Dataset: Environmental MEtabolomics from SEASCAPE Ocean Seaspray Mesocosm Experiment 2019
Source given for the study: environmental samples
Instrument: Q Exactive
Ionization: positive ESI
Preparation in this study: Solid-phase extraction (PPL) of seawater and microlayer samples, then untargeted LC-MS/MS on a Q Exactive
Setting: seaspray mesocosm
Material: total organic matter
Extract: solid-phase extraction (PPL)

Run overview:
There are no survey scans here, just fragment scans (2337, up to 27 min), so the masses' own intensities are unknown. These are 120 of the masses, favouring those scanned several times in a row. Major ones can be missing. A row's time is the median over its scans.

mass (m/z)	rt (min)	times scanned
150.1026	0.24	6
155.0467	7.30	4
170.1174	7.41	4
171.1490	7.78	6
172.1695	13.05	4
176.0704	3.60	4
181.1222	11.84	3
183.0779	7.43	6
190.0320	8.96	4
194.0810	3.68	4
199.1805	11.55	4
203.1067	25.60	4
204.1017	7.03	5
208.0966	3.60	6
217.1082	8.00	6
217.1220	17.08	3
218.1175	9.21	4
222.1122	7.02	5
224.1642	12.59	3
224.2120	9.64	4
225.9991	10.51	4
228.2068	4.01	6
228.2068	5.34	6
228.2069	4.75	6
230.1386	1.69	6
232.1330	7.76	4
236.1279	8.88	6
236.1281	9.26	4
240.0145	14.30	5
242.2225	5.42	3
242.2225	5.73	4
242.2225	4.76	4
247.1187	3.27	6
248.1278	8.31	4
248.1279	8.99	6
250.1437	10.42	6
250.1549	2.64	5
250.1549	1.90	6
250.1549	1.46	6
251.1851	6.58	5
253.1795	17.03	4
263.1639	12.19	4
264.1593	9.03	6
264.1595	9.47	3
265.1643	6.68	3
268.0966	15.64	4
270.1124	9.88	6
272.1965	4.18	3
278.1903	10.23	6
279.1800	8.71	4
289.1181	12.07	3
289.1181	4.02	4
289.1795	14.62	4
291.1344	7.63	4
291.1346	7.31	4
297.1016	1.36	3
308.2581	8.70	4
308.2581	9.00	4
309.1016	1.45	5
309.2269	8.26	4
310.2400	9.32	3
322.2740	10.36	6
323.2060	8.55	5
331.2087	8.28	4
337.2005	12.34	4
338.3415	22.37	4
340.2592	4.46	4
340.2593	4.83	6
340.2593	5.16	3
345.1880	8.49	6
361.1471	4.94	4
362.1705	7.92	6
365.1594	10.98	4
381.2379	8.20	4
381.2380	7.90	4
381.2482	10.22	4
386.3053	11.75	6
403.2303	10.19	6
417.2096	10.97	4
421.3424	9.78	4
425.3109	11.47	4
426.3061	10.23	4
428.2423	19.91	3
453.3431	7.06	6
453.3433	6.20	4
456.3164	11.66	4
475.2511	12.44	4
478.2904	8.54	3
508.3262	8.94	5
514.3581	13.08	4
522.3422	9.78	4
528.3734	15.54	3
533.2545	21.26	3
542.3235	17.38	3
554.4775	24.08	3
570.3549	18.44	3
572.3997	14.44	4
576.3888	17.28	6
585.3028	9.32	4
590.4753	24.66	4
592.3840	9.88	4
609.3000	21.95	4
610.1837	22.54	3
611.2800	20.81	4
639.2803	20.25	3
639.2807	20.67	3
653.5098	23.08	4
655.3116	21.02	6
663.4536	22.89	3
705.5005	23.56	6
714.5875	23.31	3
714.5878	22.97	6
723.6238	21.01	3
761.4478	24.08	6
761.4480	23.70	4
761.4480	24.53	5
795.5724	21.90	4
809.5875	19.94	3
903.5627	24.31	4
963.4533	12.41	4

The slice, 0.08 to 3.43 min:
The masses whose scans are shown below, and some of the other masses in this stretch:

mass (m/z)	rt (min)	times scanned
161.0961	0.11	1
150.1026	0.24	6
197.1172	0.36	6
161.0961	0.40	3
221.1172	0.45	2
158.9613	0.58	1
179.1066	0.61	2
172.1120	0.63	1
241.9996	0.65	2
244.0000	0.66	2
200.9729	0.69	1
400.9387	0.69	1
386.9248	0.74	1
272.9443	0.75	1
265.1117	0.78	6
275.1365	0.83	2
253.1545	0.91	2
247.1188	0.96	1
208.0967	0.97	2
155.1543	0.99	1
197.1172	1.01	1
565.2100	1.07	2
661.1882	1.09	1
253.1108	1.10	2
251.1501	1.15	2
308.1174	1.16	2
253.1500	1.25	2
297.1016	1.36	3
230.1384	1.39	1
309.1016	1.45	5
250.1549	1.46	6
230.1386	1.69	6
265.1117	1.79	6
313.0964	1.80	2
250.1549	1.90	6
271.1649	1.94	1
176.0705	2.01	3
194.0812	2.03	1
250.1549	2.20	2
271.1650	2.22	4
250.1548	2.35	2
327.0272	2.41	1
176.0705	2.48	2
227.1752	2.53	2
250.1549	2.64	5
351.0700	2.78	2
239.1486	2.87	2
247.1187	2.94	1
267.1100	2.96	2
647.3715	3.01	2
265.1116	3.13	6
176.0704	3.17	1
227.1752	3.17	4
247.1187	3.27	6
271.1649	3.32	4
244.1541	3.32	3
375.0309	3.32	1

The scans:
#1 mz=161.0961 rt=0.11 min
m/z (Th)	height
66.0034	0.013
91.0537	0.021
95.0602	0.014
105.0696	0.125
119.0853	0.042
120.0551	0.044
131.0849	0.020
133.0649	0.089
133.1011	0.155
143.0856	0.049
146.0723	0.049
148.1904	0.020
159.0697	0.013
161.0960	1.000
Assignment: Ion formula C11H13O+; adduct and structure open. (p = 1.00).
Peaks:
- 91.0537: C7H7+ (loss of C4H6O)
- 105.0696: C8H9+ (loss of C3H4O)
- 119.0853: C9H11+ (loss of C2H2O)
- 131.0849: C10H11+ (loss of CH2O)
- 133.0649: C9H9O+ (loss of C2H4)
- 133.1011: C10H13+ (loss of CO)
- 143.0856: C11H11+ (loss of H2O)
- 146.0723: C10H10O+•
- 161.0960: C11H13O+ (precursor)

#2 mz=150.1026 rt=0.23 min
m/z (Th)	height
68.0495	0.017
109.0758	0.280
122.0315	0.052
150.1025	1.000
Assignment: Ion formula C8H12N3+; adduct and structure open. (p = 0.99).
Peaks:
- 68.0495: C4H6N+ (loss of C4H6N2)
- 109.0758: C6H9N2+ (loss of C2H3N)
- 150.1025: C8H12N3+ (precursor)

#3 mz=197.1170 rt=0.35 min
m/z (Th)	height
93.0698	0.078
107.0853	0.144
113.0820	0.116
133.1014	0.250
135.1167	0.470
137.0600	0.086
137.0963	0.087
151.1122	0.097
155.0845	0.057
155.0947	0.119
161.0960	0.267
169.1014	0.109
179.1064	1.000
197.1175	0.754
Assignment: Tentative: Loliolide (C11H16O3, [M+H]+), CC1(C)CC(O)CC2(C)OC(=O)C=C12, or a close isomer.
Peaks:
- 93.0698: C7H9+ (loss of C4H8O3)
- 107.0853: C8H11+ (loss of C3H6O3)
- 133.1014: C10H13+ (loss of CH2O2 + H2O)
- 135.1167: C10H15+ (loss of CH2O3)
- 137.0600: C8H9O2+ (loss of C3H8O)
- 137.0963: C9H13O+ (loss of C2H4O2)
- 151.1122: C10H15O+ (loss of CH2O2)
- 161.0960: C11H13O+ (loss of 2 H2O)
- 179.1064: C11H15O2+ (loss of H2O)
- 197.1175: C11H17O3+ (precursor)

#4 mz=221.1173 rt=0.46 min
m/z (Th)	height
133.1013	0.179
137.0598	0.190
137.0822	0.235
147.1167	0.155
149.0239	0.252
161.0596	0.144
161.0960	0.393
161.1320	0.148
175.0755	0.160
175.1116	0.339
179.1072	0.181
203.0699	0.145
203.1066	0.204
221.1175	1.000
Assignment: Ion formula C13H17O3+; adduct and structure open. (p = 1.00).
Peaks:
- 133.1013: C10H13+ (loss of C3H4O3)
- 137.0598: C8H9O2+ (loss of C5H8O)
- 147.1167: C11H15+ (loss of C2H2O3)
- 149.0239: C8H5O3+ (loss of C5H12)
- 161.0596: C10H9O2+ (loss of C3H8O)
- 161.0960: C11H13O+ (loss of C2H4O2)
- 175.0755: C11H11O2+ (loss of C2H6O)
- 175.1116: C12H15O+ (loss of CH2O2)
- 179.1072: C11H15O2+ (loss of C2H2O)
- 203.1066: C13H15O2+ (loss of H2O)
- 221.1175: C13H17O3+ (precursor)

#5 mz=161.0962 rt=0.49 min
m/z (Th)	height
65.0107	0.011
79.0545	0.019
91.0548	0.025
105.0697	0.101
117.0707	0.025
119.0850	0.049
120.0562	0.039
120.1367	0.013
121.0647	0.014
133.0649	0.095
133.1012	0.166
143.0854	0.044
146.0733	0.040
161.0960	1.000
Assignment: Ion formula C11H13O+; adduct and structure open. (p = 1.00).
Peaks:
- 79.0545: C6H7+ (loss of C5H6O)
- 91.0548: C7H7+ (loss of C4H6O)
- 105.0697: C8H9+ (loss of C3H4O)
- 117.0707: C9H9+ (loss of C2H4O)
- 119.0850: C9H11+ (loss of C2H2O)
- 120.0562: C8H8O+•
- 121.0647: C8H9O+ (loss of C3H4)
- 133.0649: C9H9O+ (loss of C2H4)
- 133.1012: C10H13+ (loss of CO)
- 143.0854: C11H11+ (loss of H2O)
- 146.0733: C10H10O+•
- 161.0960: C11H13O+ (precursor)

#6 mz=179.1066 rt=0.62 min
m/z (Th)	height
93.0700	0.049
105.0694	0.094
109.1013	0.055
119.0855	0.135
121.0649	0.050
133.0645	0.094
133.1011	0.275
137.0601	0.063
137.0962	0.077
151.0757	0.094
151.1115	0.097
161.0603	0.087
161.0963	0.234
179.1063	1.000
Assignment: Ion C11H15O2+, likely [M+H]+ of C11H14O2; structure open. (p = 0.75).
Peaks:
- 93.0700: C7H9+ (loss of C4H6O2)
- 105.0694: C8H9+ (loss of C3H6O2)
- 109.1013: C8H13+ (loss of C3H2O2)
- 119.0855: C9H11+ (loss of C2H4O2)
- 121.0649: C8H9O+ (loss of C3H6O)
- 133.0645: C9H9O+ (loss of C2H6O)
- 133.1011: C10H13+ (loss of CH2O2)
- 137.0601: C8H9O2+ (loss of C3H6)
- 137.0962: C9H13O+ (loss of C2H2O)
- 151.0757: C9H11O2+ (loss of C2H4)
- 151.1115: C10H15O+ (loss of CO)
- 161.0963: C11H13O+ (loss of H2O)
- 179.1063: C11H15O2+ (precursor)
Possible structures (probability):
- Loliolide, CC1(C)CC(O)CC2(C)OC(=O)C=C12 as [M+H-H2O]+, p=0.19
- 4a,7-dimethyl-6,8a-dihydro-5H-chromen-2-one, CC1=CC2OC(=O)C=CC2(C)CC1 as [M+H]+, p=0.04
- none of these, p=0.77

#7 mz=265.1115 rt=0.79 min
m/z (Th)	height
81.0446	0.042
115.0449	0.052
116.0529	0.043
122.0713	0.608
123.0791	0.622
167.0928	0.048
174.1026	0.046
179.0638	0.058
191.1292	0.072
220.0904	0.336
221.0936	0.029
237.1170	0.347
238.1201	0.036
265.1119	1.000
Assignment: Ion formula C12H17N4OS+; adduct and structure open. (p = 0.93).
Peaks:
- 81.0446: C4H5N2+ (loss of C8H12N2OS)
- 116.0529: C5H10NS+ (loss of C7H7N3O)
- 122.0713: C6H8N3+ (loss of C6H9NOS)
- 123.0791: C6H9N3+•
- 167.0928: C7H11N4O+ (loss of C5H6S)
- 174.1026: C10H12N3+ (loss of C2H5NOS)
- 179.0638: C9H11N2S+ (loss of C3H6N2O)
- 191.1292: C10H15N4+ (loss of C2H2OS)
- 220.0904: C11H14N3S+ (loss of CH3NO)
- 237.1170: C11H17N4S+ (loss of CO)
- 265.1119: C12H17N4OS+ (precursor)

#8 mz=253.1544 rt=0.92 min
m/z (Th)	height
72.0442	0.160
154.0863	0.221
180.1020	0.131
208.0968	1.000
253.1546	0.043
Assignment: Ion C13H21N2O3+, likely [M+H]+ of C13H20N2O3; structure open. (p = 0.76).
Peaks:
- 72.0442: C3H6NO+ (loss of C10H15NO2)
- 154.0863: C8H12NO2+ (loss of C5H9NO)
- 180.1020: C10H14NO2+ (loss of C3H7NO)
- 208.0968: C11H14NO3+ (loss of C2H7N)
- 253.1546: C13H21N2O3+ (precursor)
Possible structures for C13H20N2O3 [M+H]+ (probability):
- COc1ccc(OC(=O)N(C)C)c(CN(C)C)c1, p=0.06
- COc1ccc(CN(C)C)c(OC(=O)N(C)C)c1, p=0.04
- none of these, p=0.90

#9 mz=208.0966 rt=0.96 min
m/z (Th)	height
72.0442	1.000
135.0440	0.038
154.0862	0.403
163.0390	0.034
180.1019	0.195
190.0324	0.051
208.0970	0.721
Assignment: Ion formula C11H14NO3+; adduct and structure open. (p = 1.00).
Peaks:
- 72.0442: C3H6NO+ (loss of C8H8O2)
- 154.0862: C8H12NO2+ (loss of C3H2O)
- 180.1019: C10H14NO2+ (loss of CO)
- 208.0970: C11H14NO3+ (precursor)

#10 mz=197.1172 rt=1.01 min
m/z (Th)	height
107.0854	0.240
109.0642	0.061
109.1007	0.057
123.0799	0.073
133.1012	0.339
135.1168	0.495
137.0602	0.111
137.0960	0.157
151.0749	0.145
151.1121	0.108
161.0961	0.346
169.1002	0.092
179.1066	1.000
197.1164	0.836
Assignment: C11H16O3, seen as [M+H]+. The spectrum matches Loliolide, CC1(C)CC(O)CC2(C)OC(=O)C=C12 (MSI level 2).
Peaks:
- 107.0854: C8H11+ (loss of C3H6O3)
- 109.0642: C7H9O+ (loss of C4H8O2)
- 109.1007: C8H13+ (loss of C3H4O3)
- 123.0799: C8H11O+ (loss of C3H6O2)
- 133.1012: C10H13+ (loss of CH2O2 + H2O)
- 135.1168: C10H15+ (loss of CH2O3)
- 137.0602: C8H9O2+ (loss of C3H8O)
- 137.0960: C9H13O+ (loss of C2H4O2)
- 151.0749: C9H11O2+ (loss of C2H6O)
- 151.1121: C10H15O+ (loss of CH2O2)
- 161.0961: C11H13O+ (loss of 2 H2O)
- 179.1066: C11H15O2+ (loss of H2O)
- 197.1164: C11H17O3+ (precursor)

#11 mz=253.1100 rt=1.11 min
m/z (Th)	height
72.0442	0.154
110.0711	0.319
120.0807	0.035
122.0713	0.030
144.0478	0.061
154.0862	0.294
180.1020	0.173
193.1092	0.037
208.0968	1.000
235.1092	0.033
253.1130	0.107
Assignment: Small ions: 110.0711 C5H8N3+, 72.0442 C3H6NO+.

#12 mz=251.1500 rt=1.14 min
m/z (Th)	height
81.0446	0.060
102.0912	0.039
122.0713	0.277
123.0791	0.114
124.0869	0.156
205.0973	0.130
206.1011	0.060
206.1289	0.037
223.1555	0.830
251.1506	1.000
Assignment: Ion C12H19N4O2+, likely [M+H]+ of C12H18N4O2; structure open. (p = 0.78). Likely class: Diazines.
Peaks:
- 81.0446: C4H5N2+ (loss of C8H14N2O2)
- 102.0912: C5H12NO+ (loss of C7H7N3O)
- 122.0713: C6H8N3+ (loss of C6H11NO2)
- 123.0791: C6H9N3+•
- 124.0869: C6H10N3+ (loss of C6H9NO2)
- 205.0973: C11H13N2O2+ (loss of CH6N2)
- 206.1289: C11H16N3O+ (loss of CH3NO)
- 223.1555: C11H19N4O+ (loss of CO)
- 251.1506: C12H19N4O2+ (precursor)
Possible structures for C12H18N4O2 [M+H]+ (probability):
- CC(=CCCO)N(C=O)Cc1cnc(C)nc1N, p=0.30
- CCC(=O)C(C)N(C=O)Cc1cnc(C)nc1N (in silico), p=0.06
- none of these, p=0.64

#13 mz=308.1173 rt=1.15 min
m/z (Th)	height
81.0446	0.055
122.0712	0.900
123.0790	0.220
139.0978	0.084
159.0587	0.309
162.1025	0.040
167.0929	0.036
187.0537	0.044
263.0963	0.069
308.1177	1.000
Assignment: Ion formula C13H18N5O2S+; adduct and structure open. (p = 0.91).
Peaks:
- 81.0446: C4H5N2+
- 122.0712: C6H8N3+ (loss of C7H10N2O2S)
- 123.0790: C6H9N3+•
- 139.0978: C6H11N4+ (loss of C7H7NO2S)
- 159.0587: C6H11N2OS+ (loss of C7H7N3O)
- 162.1025: C9H12N3+ (loss of C4H6N2O2S)
- 167.0929: C7H11N4O+ (loss of C6H7NOS)
- 187.0537: C7H11N2O2S+ (loss of C6H7N3)
- 263.0963: C12H15N4OS+ (loss of CH3NO)
- 308.1177: C13H18N5O2S+ (precursor)

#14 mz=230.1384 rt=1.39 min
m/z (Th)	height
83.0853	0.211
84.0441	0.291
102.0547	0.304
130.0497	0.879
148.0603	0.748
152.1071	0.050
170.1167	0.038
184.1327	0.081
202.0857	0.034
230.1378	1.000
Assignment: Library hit: O=C(O)CCC(NC1CCCCC1)C(=O)O; C11H19NO4; [M+H]+.
Peaks:
- 83.0853: C6H11+ (*C1CCCCC1)
- 84.0441: C4H6NO+ (loss of C7H14O3)
- 102.0547: C4H8NO2+ (loss of C7H12O2)
- 130.0497: C5H8NO3+ (loss of C6H12O)
- 148.0603: C5H10NO4+ (*NC(CCC(=O)O)C(=O)O)
- 184.1327: C10H18NO2+ (loss of CH2O2)
- 230.1378: C11H20NO4+ (precursor)

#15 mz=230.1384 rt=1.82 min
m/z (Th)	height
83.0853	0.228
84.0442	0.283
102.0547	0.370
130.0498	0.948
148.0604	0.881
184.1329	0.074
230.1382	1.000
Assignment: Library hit: O=C(O)CCC(NC1CCCCC1)C(=O)O; C11H19NO4; [M+H]+.
Peaks:
- 83.0853: C6H11+ (*C1CCCCC1)
- 84.0442: C4H6NO+ (loss of C7H14O3)
- 102.0547: C4H8NO2+ (loss of C7H12O2)
- 130.0498: C5H8NO3+ (loss of C6H12O)
- 148.0604: C5H10NO4+ (*NC(CCC(=O)O)C(=O)O)
- 184.1329: C10H18NO2+ (loss of CH2O2)
- 230.1382: C11H20NO4+ (precursor)

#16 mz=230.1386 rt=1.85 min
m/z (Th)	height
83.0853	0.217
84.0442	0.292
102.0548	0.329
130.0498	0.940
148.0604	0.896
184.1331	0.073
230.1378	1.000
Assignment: C11H19NO4, [M+H]+, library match (level 2). SMILES O=C(O)CCC(NC1CCCCC1)C(=O)O.
Peaks:
- 83.0853: C6H11+ (*C1CCCCC1)
- 84.0442: C4H6NO+ (loss of C7H14O3)
- 102.0548: C4H8NO2+ (loss of C7H12O2)
- 130.0498: C5H8NO3+ (loss of C6H12O)
- 148.0604: C5H10NO4+ (*NC(CCC(=O)O)C(=O)O)
- 184.1331: C10H18NO2+ (loss of CH2O2)
- 230.1378: C11H20NO4+ (precursor)

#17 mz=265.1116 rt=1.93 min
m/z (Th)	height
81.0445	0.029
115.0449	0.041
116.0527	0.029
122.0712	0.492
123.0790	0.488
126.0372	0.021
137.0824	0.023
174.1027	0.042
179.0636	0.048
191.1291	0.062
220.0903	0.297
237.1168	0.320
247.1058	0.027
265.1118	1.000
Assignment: Ion formula C12H17N4OS+; adduct and structure open. (p = 0.93).
Peaks:
- 81.0445: C4H5N2+ (loss of C8H12N2OS)
- 116.0527: C5H10NS+ (loss of C7H7N3O)
- 122.0712: C6H8N3+ (loss of C6H9NOS)
- 123.0790: C6H9N3+•
- 126.0372: C6H8NS+ (loss of C6H9N3O)
- 137.0824: C6H9N4+ (loss of C6H8OS)
- 174.1027: C10H12N3+ (loss of C2H5NOS)
- 179.0636: C9H11N2S+ (loss of C3H6N2O)
- 191.1291: C10H15N4+ (loss of C2H2OS)
- 220.0903: C11H14N3S+ (loss of CH3NO)
- 237.1168: C11H17N4S+ (loss of CO)
- 265.1118: C12H17N4OS+ (precursor)

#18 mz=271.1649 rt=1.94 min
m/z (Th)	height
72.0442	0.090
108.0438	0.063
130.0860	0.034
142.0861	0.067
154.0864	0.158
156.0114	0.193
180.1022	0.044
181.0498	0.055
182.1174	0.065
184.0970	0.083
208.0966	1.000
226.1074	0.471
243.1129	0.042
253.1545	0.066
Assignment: Tentative composition C13H23N2O4+. (p = 0.84).
Peaks:
- 72.0442: C3H6NO+ (loss of C10H17NO3)
- 108.0438: C6H6NO+ (loss of C7H17NO3)
- 142.0861: C7H12NO2+ (loss of C6H11NO2)
- 154.0864: C8H12NO2+ (loss of C5H11NO2)
- 180.1022: C10H14NO2+ (loss of C3H9NO2)
- 182.1174: C10H16NO2+ (loss of C3H7NO2)
- 184.0970: C9H14NO3+ (loss of C4H9NO)
- 208.0966: C11H14NO3+
- 226.1074: C11H16NO4+ (loss of C2H7N)
- 253.1545: C13H21N2O3+ (loss of H2O)

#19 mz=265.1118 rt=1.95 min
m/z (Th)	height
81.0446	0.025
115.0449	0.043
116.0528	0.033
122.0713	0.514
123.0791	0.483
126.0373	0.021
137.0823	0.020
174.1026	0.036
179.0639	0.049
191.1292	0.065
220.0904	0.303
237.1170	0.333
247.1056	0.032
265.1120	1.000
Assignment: Ion formula C12H17N4OS+; adduct and structure open. (p = 0.93).
Peaks:
- 81.0446: C4H5N2+ (loss of C8H12N2OS)
- 116.0528: C5H10NS+ (loss of C7H7N3O)
- 122.0713: C6H8N3+ (loss of C6H9NOS)
- 123.0791: C6H9N3+•
- 126.0373: C6H8NS+ (loss of C6H9N3O)
- 174.1026: C10H12N3+ (loss of C2H5NOS)
- 179.0639: C9H11N2S+ (loss of C3H6N2O)
- 191.1292: C10H15N4+ (loss of C2H2OS)
- 220.0904: C11H14N3S+ (loss of CH3NO)
- 237.1170: C11H17N4S+ (loss of CO)
- 265.1120: C12H17N4OS+ (precursor)

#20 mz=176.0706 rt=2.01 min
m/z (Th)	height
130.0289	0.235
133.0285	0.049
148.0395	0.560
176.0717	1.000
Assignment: Ion formula C10H10NO2+; adduct and structure open. (p = 1.00).
Peaks:
- 133.0285: C8H5O2+ (loss of C2H5N)
- 148.0395: C8H6NO2+ (loss of C2H4)
- 176.0717: C10H10NO2+ (precursor)

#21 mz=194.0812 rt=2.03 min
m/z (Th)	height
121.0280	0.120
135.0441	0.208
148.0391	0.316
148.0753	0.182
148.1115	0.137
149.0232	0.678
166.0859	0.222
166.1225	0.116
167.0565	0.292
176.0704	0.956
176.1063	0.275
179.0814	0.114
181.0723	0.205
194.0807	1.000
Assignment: Ion C10H12NO3+, likely [M+H]+ of C10H11NO3; structure open. (p = 0.85).
Peaks:
- 121.0280: C7H5O2+ (loss of C3H7NO)
- 135.0441: C8H7O2+ (loss of C2H5NO)
- 148.0391: C8H6NO2+ (loss of C2H6O)
- 148.0753: C9H10NO+ (loss of CH2O2)
- 149.0232: C8H5O3+ (loss of C2H7N)
- 166.0859: C9H12NO2+ (loss of CO)
- 176.0704: C10H10NO2+ (loss of H2O)
- 181.0723: C9H11NO3+•
- 194.0807: C10H12NO3+ (precursor)

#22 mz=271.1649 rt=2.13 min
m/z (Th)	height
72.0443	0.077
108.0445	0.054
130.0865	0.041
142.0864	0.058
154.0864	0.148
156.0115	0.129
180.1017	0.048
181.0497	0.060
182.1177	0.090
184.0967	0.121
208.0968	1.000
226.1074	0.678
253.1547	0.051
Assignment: Ion C13H23N2O4+, likely [M+H]+ of C13H22N2O4; structure open. (p = 0.75).
Peaks:
- 72.0443: C3H6NO+ (loss of C10H17NO3)
- 108.0445: C6H6NO+ (loss of C7H17NO3)
- 130.0865: C6H12NO2+ (loss of C7H11NO2)
- 142.0864: C7H12NO2+ (loss of C6H11NO2)
- 154.0864: C8H12NO2+ (loss of C5H11NO2)
- 180.1017: C10H14NO2+ (loss of C3H9NO2)
- 182.1177: C10H16NO2+ (loss of C3H7NO2)
- 184.0967: C9H14NO3+ (loss of C4H9NO)
- 208.0968: C11H14NO3+
- 226.1074: C11H16NO4+ (loss of C2H7N)
- 253.1547: C13H21N2O3+ (loss of H2O)

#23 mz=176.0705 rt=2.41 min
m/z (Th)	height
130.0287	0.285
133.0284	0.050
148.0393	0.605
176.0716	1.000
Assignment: [M+H]+ of C10H9NO2; best candidate, uncertain: 2-ethylisoindole-1,3-dione, CCN1C(=O)c2ccccc2C1=O. (p = 0.57).
Peaks:
- 133.0284: C8H5O2+ (loss of C2H5N)
- 148.0393: C8H6NO2+ (loss of C2H4)
- 176.0716: C10H10NO2+ (precursor)
Possible structures for C10H9NO2 [M+H]+ (probability):
- 2-ethylisoindole-1,3-dione, CCN1C(=O)c2ccccc2C1=O, p=0.57
- none of these, p=0.43

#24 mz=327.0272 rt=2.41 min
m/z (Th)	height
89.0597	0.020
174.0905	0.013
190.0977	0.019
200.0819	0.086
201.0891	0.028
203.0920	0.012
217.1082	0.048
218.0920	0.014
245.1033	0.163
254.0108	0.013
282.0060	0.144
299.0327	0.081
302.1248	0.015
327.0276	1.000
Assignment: Mass differences fit CO to 299.0327, CH3NO to 282.0060. Small ions: 89.0597 C4H9O2+.

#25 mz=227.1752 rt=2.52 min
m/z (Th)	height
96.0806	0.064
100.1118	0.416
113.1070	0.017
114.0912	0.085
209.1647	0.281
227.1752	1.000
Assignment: Ion formula C12H23N2O2+; adduct and structure open. (p = 0.99).
Peaks:
- 96.0806: C6H10N+ (loss of C6H13NO2)
- 100.1118: C6H14N+ (loss of C6H9NO2)
- 113.1070: C6H13N2+ (loss of C6H10O2)
- 114.0912: C6H12NO+ (loss of C6H11NO)
- 209.1647: C12H21N2O+ (loss of H2O)
- 227.1752: C12H23N2O2+ (precursor)

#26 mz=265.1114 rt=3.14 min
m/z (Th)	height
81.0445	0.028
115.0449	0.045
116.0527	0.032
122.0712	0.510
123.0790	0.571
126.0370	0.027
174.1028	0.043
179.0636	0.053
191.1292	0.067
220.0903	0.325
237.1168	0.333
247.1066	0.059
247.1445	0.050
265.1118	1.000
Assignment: Ion formula C12H17N4OS+; adduct and structure open. (p = 0.93).
Peaks:
- 81.0445: C4H5N2+ (loss of C8H12N2OS)
- 116.0527: C5H10NS+ (loss of C7H7N3O)
- 122.0712: C6H8N3+ (loss of C6H9NOS)
- 123.0790: C6H9N3+•
- 126.0370: C6H8NS+ (loss of C6H9N3O)
- 174.1028: C10H12N3+ (loss of C2H5NOS)
- 179.0636: C9H11N2S+ (loss of C3H6N2O)
- 191.1292: C10H15N4+ (loss of C2H2OS)
- 220.0903: C11H14N3S+ (loss of CH3NO)
- 237.1168: C11H17N4S+ (loss of CO)
- 265.1118: C12H17N4OS+ (precursor)

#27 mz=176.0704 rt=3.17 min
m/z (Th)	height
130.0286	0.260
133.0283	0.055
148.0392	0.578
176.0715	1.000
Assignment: Ion formula C10H10NO2+; adduct and structure open. (p = 1.00).
Peaks:
- 133.0283: C8H5O2+ (loss of C2H5N)
- 148.0392: C8H6NO2+ (loss of C2H4)
- 176.0715: C10H10NO2+ (precursor)

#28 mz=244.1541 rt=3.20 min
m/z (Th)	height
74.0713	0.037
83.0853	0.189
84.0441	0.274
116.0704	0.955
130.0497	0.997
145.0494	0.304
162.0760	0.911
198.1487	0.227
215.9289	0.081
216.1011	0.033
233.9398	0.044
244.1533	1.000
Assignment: Ion formula C12H22NO4+; adduct and structure open. (p = 1.00).
Peaks:
- 83.0853: C6H11+ (loss of C6H11NO4)
- 84.0441: C4H6NO+ (loss of C8H16O3)
- 116.0704: C5H10NO2+ (loss of C7H12O2)
- 130.0497: C5H8NO3+ (loss of C7H14O)
- 145.0494: C6H9O4+ (loss of C6H13N)
- 162.0760: C6H12NO4+ (loss of C6H10)
- 198.1487: C11H20NO2+ (loss of CH2O2)
- 244.1533: C12H22NO4+ (precursor)

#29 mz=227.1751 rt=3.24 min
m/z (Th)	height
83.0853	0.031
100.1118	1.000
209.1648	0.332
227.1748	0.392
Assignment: Ion formula C12H23N2O2+; adduct and structure open. (p = 1.00).
Peaks:
- 100.1118: C6H14N+ (loss of C6H9NO2)
- 209.1648: C12H21N2O+ (loss of H2O)
- 227.1748: C12H23N2O2+ (precursor)

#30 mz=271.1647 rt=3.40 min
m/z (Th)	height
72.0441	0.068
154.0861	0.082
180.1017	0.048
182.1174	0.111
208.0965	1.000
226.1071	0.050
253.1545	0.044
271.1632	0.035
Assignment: Ion C13H23N2O4+, likely [M+H]+ of C13H22N2O4; structure open. (p = 0.75).
Peaks:
- 72.0441: C3H6NO+ (loss of C10H17NO3)
- 154.0861: C8H12NO2+ (loss of C5H11NO2)
- 180.1017: C10H14NO2+ (loss of C3H9NO2)
- 182.1174: C10H16NO2+ (loss of C3H7NO2)
- 208.0965: C11H14NO3+
- 226.1071: C11H16NO4+ (loss of C2H7N)
- 253.1545: C13H21N2O3+ (loss of H2O)
- 271.1632: C13H23N2O4+ (precursor)

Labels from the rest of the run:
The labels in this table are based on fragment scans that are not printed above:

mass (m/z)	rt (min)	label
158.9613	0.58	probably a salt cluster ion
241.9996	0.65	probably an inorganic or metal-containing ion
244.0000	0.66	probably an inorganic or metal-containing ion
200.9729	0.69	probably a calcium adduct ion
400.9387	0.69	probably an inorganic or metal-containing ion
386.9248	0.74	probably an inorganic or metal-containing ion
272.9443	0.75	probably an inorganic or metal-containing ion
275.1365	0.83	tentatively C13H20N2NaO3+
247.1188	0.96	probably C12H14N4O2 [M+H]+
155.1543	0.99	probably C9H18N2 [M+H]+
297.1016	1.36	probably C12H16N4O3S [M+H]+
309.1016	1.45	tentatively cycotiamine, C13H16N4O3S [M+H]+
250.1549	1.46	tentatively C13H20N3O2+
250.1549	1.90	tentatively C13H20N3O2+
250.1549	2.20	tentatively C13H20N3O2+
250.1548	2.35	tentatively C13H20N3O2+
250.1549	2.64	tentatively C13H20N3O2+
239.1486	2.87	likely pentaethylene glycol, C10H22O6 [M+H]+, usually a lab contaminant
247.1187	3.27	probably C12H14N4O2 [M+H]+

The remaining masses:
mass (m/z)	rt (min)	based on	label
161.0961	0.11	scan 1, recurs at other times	C11H13O+ (perhaps background, or a peak's tail)
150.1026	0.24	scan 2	C8H12N3+
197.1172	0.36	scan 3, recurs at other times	tentatively Loliolide or an isomer, C11H16O3 [M+H]+ (perhaps background, or a peak's tail)
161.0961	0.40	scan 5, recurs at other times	C11H13O+ (perhaps background, or a peak's tail)
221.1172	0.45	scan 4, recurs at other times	C13H17O3+ (perhaps background, or a peak's tail)
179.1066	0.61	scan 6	probably C11H14O2 [M+H]+
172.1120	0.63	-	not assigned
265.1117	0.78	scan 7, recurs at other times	C12H17N4OS+ (perhaps background, or a peak's tail)
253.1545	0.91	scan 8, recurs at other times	probably C13H20N2O3 [M+H]+ (perhaps background, or a peak's tail)
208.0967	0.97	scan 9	C11H14NO3+
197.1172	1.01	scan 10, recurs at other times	putatively Loliolide, C11H16O3 [M+H]+ (perhaps background, or a peak's tail)
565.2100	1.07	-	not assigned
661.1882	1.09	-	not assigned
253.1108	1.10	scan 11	not assigned
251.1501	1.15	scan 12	probably C12H18N4O2 [M+H]+
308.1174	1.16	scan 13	C13H18N5O2S+
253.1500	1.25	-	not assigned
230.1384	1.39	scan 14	putatively O=C(O)CCC(NC1CCCCC1)C(=O)O, C11H19NO4 [M+H]+
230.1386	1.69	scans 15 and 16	putatively O=C(O)CCC(NC1CCCCC1)C(=O)O, C11H19NO4 [M+H]+
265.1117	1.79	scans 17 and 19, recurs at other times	C12H17N4OS+ (perhaps background, or a peak's tail)
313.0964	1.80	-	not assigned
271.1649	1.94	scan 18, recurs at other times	tentatively C13H23N2O4+ (perhaps background, or a peak's tail)
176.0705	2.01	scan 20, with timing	probably [M+H-H2O]+ of the molecule that gives 194.0812 (C10H11NO3)
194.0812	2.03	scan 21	probably C10H11NO3 [M+H]+
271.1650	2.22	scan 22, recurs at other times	probably C13H22N2O4 [M+H]+ (perhaps background, or a peak's tail)
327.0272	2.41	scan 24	not assigned
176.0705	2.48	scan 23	tentatively 2-ethylisoindole-1,3-dione, C10H9NO2 [M+H]+
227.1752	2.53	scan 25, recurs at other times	C12H23N2O2+ (perhaps background, or a peak's tail)
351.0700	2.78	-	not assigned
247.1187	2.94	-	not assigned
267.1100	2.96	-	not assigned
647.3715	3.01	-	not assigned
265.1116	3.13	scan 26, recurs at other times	C12H17N4OS+ (perhaps background, or a peak's tail)
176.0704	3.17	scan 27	C10H10NO2+
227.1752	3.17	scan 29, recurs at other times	C12H23N2O2+ (perhaps background, or a peak's tail)
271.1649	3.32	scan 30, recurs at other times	probably C13H22N2O4 [M+H]+ (perhaps background, or a peak's tail)
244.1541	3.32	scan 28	C12H22NO4+
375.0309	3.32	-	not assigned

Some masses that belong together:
- At 2.03 min, 2 masses probably come from one molecule, C10H11NO3: 194.0812 [M+H]+ and 176.0705 [M+H-H2O]+.